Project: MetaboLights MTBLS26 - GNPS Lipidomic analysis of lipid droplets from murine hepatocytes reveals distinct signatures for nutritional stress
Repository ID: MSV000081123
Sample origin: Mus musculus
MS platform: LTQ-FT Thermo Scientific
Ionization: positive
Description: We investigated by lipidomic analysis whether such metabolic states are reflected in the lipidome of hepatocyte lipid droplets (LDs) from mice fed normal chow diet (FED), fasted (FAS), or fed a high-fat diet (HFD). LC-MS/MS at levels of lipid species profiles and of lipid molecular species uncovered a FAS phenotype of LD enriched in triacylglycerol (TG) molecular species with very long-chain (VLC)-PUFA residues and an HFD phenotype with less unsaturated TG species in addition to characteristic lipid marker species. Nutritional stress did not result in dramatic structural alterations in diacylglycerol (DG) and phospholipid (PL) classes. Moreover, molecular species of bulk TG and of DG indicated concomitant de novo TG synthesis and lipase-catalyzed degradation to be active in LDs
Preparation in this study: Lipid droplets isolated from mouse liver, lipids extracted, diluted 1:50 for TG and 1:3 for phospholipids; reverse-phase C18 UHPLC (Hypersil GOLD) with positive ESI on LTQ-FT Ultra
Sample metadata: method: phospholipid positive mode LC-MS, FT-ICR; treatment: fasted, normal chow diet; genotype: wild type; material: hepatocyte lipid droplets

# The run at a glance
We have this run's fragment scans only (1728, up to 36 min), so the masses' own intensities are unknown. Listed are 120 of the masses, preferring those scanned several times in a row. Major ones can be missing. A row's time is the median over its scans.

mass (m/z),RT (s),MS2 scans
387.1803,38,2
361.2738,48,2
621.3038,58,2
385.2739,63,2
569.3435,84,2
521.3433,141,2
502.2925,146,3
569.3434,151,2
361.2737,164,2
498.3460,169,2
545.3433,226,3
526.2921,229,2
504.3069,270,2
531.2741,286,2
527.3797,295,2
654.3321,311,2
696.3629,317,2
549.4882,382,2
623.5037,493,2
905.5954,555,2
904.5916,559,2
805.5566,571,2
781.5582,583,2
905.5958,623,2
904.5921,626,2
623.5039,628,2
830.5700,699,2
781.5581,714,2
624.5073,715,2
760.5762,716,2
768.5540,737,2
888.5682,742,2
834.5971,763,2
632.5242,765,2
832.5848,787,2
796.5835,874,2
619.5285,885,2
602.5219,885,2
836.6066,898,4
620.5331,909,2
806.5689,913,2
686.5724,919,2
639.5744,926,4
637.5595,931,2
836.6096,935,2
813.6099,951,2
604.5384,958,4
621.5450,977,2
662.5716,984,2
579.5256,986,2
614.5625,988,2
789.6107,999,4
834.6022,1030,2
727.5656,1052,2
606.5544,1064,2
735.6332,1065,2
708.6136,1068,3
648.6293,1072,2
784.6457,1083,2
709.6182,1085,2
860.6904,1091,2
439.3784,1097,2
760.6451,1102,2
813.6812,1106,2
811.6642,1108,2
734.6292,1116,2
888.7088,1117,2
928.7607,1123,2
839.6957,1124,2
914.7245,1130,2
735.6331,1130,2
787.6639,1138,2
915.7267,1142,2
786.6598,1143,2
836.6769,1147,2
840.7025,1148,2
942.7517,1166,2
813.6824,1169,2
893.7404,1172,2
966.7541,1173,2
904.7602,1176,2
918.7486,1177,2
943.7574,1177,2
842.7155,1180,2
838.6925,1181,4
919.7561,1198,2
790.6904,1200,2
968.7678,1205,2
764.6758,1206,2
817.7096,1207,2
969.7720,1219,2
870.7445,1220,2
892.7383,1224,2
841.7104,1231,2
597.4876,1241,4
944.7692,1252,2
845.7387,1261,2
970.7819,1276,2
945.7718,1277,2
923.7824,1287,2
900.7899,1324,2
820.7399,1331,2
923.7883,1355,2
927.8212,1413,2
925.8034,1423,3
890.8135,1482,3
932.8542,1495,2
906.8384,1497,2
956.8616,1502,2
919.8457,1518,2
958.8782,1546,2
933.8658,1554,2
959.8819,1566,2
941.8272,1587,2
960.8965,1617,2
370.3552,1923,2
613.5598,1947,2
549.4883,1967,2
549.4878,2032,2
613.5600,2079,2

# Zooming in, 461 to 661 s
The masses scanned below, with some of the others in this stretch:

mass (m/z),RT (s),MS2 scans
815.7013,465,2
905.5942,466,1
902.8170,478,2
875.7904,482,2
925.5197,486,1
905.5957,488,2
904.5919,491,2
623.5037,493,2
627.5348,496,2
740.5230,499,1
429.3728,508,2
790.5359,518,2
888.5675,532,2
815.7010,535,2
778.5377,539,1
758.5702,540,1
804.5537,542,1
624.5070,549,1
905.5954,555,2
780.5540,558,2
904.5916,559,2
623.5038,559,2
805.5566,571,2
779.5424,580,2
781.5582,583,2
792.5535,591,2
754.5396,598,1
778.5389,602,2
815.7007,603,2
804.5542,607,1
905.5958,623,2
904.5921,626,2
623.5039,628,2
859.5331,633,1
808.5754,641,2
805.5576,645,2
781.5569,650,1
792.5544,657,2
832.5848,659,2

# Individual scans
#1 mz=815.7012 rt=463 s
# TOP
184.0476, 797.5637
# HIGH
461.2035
Best ion formula, uncertain: C47H96N2O6P+.

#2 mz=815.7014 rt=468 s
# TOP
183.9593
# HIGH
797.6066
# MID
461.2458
Best ion formula, uncertain: C47H96N2O6P+. Much of the strong signal is not assigned to this ion.

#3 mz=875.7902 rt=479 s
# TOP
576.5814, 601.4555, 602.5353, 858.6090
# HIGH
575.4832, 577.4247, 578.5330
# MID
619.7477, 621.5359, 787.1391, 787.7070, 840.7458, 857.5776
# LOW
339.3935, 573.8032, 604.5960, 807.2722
Best ion formula, uncertain: C55H104NO6+. What was isolated is the M+1 isotope of that ion.

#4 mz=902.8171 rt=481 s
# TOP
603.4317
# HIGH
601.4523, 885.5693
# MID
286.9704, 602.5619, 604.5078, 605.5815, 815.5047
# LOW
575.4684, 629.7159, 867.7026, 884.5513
Best ion formula, uncertain: C57H108NO6+. Much of the strong signal is not assigned to this ion.

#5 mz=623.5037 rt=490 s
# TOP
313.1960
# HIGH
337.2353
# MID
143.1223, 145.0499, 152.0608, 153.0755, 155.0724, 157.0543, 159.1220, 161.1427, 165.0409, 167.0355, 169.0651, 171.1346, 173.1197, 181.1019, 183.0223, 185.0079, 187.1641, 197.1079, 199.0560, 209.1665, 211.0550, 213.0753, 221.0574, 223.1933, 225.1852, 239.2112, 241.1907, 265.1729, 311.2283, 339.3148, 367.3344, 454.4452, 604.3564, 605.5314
Best ion formula, uncertain: C41H67O4+.
Peaks: 145.0499 C6H9O4+; 167.0355 C8H7O4+; 169.0651 C12H9O+; 181.1019 C14H13+; 225.1852 C14H25O2+; 313.1960 C24H25+; 337.2353 C20H33O4+; 367.3344 C27H43+

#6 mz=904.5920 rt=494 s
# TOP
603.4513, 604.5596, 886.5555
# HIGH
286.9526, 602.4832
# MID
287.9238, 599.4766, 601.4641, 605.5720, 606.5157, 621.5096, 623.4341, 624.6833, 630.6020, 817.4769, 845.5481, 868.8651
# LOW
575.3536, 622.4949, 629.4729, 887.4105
Best ion formula, uncertain: C47H87NO13P+.
Peaks: 575.3536 C26H56O11P+; 599.4766 C35H68O5P+; 621.5096 C38H69O6+; 845.5481 C45H82O12P+ loss of C2H5NO

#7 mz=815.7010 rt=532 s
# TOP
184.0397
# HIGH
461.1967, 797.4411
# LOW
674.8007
Best ion formula, uncertain: C47H96N2O6P+. A better scan would help confirm this.

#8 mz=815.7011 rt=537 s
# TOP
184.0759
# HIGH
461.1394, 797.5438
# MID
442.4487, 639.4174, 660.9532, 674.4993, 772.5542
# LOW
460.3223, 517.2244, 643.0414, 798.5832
Ion C47H96N2O6P+, likely [M+H]+ of C47H95N2O6P; structure open.
Peaks: 184.0759 C12H10NO+; 460.3223 C24H47NO5P+

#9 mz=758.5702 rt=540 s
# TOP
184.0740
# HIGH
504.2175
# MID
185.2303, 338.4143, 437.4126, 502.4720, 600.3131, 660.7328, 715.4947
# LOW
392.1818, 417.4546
Ion C42H81NO8P+, likely [M+H]+ of C42H80NO8P; structure open. Likely class: Glycerophospholipids.

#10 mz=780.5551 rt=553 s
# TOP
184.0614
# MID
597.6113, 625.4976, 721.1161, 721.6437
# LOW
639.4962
Tentatively the lipid PC 36:5 (C44H79NO8P, [M]+).
Peaks: 184.0614 C8H10NO4+

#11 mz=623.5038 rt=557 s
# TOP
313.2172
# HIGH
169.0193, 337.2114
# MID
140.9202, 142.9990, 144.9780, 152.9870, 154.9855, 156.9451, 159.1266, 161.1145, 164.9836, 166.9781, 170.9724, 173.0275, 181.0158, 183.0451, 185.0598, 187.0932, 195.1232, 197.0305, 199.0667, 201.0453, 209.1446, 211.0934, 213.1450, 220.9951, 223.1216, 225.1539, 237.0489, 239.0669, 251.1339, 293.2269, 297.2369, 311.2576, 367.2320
Best ion formula, uncertain: C41H67O4+. A better scan would help confirm this. Much of the strong signal is not assigned to this ion.

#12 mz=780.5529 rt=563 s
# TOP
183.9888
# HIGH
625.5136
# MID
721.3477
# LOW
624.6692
Best ion formula, uncertain: C44H79NO8P+.

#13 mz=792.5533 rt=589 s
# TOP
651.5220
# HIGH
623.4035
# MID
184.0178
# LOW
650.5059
Tentatively the lipid PE O-38:4;O (C43H80NO8P, [M+Na]+).

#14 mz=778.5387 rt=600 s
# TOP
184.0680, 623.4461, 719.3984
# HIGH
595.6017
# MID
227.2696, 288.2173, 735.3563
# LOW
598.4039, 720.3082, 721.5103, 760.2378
Best ion formula, uncertain: C44H77NO8P+. Much of the strong signal is not assigned to this ion.

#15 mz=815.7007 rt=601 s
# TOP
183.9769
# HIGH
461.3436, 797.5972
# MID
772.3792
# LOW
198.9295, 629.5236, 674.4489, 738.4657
Best ion formula, uncertain: C47H96N2O6P+. A better scan would help confirm this.

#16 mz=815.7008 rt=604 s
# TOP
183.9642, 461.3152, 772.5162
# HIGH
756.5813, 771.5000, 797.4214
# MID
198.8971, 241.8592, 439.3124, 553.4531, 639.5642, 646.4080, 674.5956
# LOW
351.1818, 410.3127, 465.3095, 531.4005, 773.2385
Best ion formula, uncertain: C47H96N2O6P+. A better scan would help confirm this. Much of the strong signal is not assigned to this ion.

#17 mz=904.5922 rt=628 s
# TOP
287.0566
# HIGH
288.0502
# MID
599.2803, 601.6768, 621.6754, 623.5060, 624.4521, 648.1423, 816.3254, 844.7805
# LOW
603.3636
Best ion formula, uncertain: C47H87NO13P+.
Peaks: 287.0566 C15H11O6+; 599.2803 C26H48O13P+

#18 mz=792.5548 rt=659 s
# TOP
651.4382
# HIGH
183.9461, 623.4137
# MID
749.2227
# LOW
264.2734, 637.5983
Best ion formula, uncertain: C45H79NO8P+. A better scan would help confirm this.
Peaks: 651.4382 C37H64O7P+

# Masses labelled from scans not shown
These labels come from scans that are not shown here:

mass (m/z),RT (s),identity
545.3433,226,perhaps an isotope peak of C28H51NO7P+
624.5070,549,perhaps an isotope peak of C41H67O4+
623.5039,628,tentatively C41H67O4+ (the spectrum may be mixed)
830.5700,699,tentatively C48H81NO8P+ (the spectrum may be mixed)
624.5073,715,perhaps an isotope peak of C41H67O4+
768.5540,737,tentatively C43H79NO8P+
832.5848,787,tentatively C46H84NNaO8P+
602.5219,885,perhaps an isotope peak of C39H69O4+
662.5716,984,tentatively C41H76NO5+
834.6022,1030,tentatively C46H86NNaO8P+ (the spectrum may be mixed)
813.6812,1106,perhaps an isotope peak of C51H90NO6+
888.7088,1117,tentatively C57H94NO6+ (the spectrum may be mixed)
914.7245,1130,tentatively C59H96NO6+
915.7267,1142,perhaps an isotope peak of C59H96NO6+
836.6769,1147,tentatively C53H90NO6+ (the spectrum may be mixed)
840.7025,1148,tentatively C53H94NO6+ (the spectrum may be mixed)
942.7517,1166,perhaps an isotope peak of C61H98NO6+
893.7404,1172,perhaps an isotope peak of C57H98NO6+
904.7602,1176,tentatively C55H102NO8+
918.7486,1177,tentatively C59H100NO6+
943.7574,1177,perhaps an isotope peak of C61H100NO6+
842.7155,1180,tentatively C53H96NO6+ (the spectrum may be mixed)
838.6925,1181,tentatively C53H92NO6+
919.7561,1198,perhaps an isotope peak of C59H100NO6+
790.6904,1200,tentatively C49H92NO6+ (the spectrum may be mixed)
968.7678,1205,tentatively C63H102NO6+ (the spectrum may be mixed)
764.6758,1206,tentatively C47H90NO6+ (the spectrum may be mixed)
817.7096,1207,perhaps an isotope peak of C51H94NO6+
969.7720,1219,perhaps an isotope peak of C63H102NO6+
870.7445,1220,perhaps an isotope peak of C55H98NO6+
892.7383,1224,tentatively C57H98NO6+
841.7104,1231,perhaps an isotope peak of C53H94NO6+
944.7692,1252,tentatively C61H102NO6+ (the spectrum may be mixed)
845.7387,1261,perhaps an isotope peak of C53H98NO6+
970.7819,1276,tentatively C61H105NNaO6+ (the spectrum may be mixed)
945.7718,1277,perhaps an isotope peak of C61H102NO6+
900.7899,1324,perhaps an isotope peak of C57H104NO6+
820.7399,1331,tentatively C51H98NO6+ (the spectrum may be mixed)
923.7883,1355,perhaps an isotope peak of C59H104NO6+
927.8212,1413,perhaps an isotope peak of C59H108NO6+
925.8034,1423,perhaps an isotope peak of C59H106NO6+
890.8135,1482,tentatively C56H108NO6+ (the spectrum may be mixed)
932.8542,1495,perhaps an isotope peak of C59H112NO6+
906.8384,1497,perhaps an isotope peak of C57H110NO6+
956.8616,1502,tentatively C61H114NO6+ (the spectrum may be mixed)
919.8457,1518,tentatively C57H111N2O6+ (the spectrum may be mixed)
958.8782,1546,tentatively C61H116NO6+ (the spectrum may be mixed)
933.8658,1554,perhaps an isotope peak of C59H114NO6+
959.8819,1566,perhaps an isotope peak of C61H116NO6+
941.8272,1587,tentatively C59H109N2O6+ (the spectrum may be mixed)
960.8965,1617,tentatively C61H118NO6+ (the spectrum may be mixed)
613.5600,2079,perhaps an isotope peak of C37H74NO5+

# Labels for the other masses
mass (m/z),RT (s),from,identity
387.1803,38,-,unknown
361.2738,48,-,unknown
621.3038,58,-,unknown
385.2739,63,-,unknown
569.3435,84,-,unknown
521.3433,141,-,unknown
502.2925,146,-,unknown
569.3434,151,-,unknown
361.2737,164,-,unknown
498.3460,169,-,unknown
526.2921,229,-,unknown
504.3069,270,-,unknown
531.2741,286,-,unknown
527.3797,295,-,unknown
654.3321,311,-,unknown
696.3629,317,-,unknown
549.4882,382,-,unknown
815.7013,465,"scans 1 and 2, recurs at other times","tentatively C47H96N2O6P+ (perhaps background, or a peak's tail)"
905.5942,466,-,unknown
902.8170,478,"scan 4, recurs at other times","tentatively C57H108NO6+ (the spectrum may be mixed) (perhaps background, or a peak's tail)"
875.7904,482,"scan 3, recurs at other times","perhaps an isotope peak of C55H104NO6+ (perhaps background, or a peak's tail)"
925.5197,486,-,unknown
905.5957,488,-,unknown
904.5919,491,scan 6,tentatively C47H87NO13P+
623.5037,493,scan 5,tentatively C41H67O4+
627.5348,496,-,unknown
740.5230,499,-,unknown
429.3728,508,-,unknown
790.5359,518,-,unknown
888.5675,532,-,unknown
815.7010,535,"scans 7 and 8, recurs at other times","probably C47H95N2O6P [M+H]+ (perhaps background, or a peak's tail)"
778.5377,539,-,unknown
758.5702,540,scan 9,probably C42H80NO8P [M+H]+
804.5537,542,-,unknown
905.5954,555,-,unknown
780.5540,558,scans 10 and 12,"tentatively PC 36:5, C44H79NO8P [M]+"
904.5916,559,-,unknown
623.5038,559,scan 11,tentatively C41H67O4+ (the spectrum may be mixed)
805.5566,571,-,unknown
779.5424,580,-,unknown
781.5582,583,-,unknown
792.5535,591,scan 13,"tentatively PE O-38:4;O, C43H80NO8P [M+Na]+"
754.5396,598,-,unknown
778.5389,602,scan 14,tentatively C44H77NO8P+ (the spectrum may be mixed)
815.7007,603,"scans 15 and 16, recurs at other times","tentatively C47H96N2O6P+ (perhaps background, or a peak's tail)"
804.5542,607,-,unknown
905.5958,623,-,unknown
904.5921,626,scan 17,tentatively C47H87NO13P+
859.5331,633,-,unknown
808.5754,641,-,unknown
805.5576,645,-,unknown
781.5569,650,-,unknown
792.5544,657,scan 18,tentatively C45H79NO8P+
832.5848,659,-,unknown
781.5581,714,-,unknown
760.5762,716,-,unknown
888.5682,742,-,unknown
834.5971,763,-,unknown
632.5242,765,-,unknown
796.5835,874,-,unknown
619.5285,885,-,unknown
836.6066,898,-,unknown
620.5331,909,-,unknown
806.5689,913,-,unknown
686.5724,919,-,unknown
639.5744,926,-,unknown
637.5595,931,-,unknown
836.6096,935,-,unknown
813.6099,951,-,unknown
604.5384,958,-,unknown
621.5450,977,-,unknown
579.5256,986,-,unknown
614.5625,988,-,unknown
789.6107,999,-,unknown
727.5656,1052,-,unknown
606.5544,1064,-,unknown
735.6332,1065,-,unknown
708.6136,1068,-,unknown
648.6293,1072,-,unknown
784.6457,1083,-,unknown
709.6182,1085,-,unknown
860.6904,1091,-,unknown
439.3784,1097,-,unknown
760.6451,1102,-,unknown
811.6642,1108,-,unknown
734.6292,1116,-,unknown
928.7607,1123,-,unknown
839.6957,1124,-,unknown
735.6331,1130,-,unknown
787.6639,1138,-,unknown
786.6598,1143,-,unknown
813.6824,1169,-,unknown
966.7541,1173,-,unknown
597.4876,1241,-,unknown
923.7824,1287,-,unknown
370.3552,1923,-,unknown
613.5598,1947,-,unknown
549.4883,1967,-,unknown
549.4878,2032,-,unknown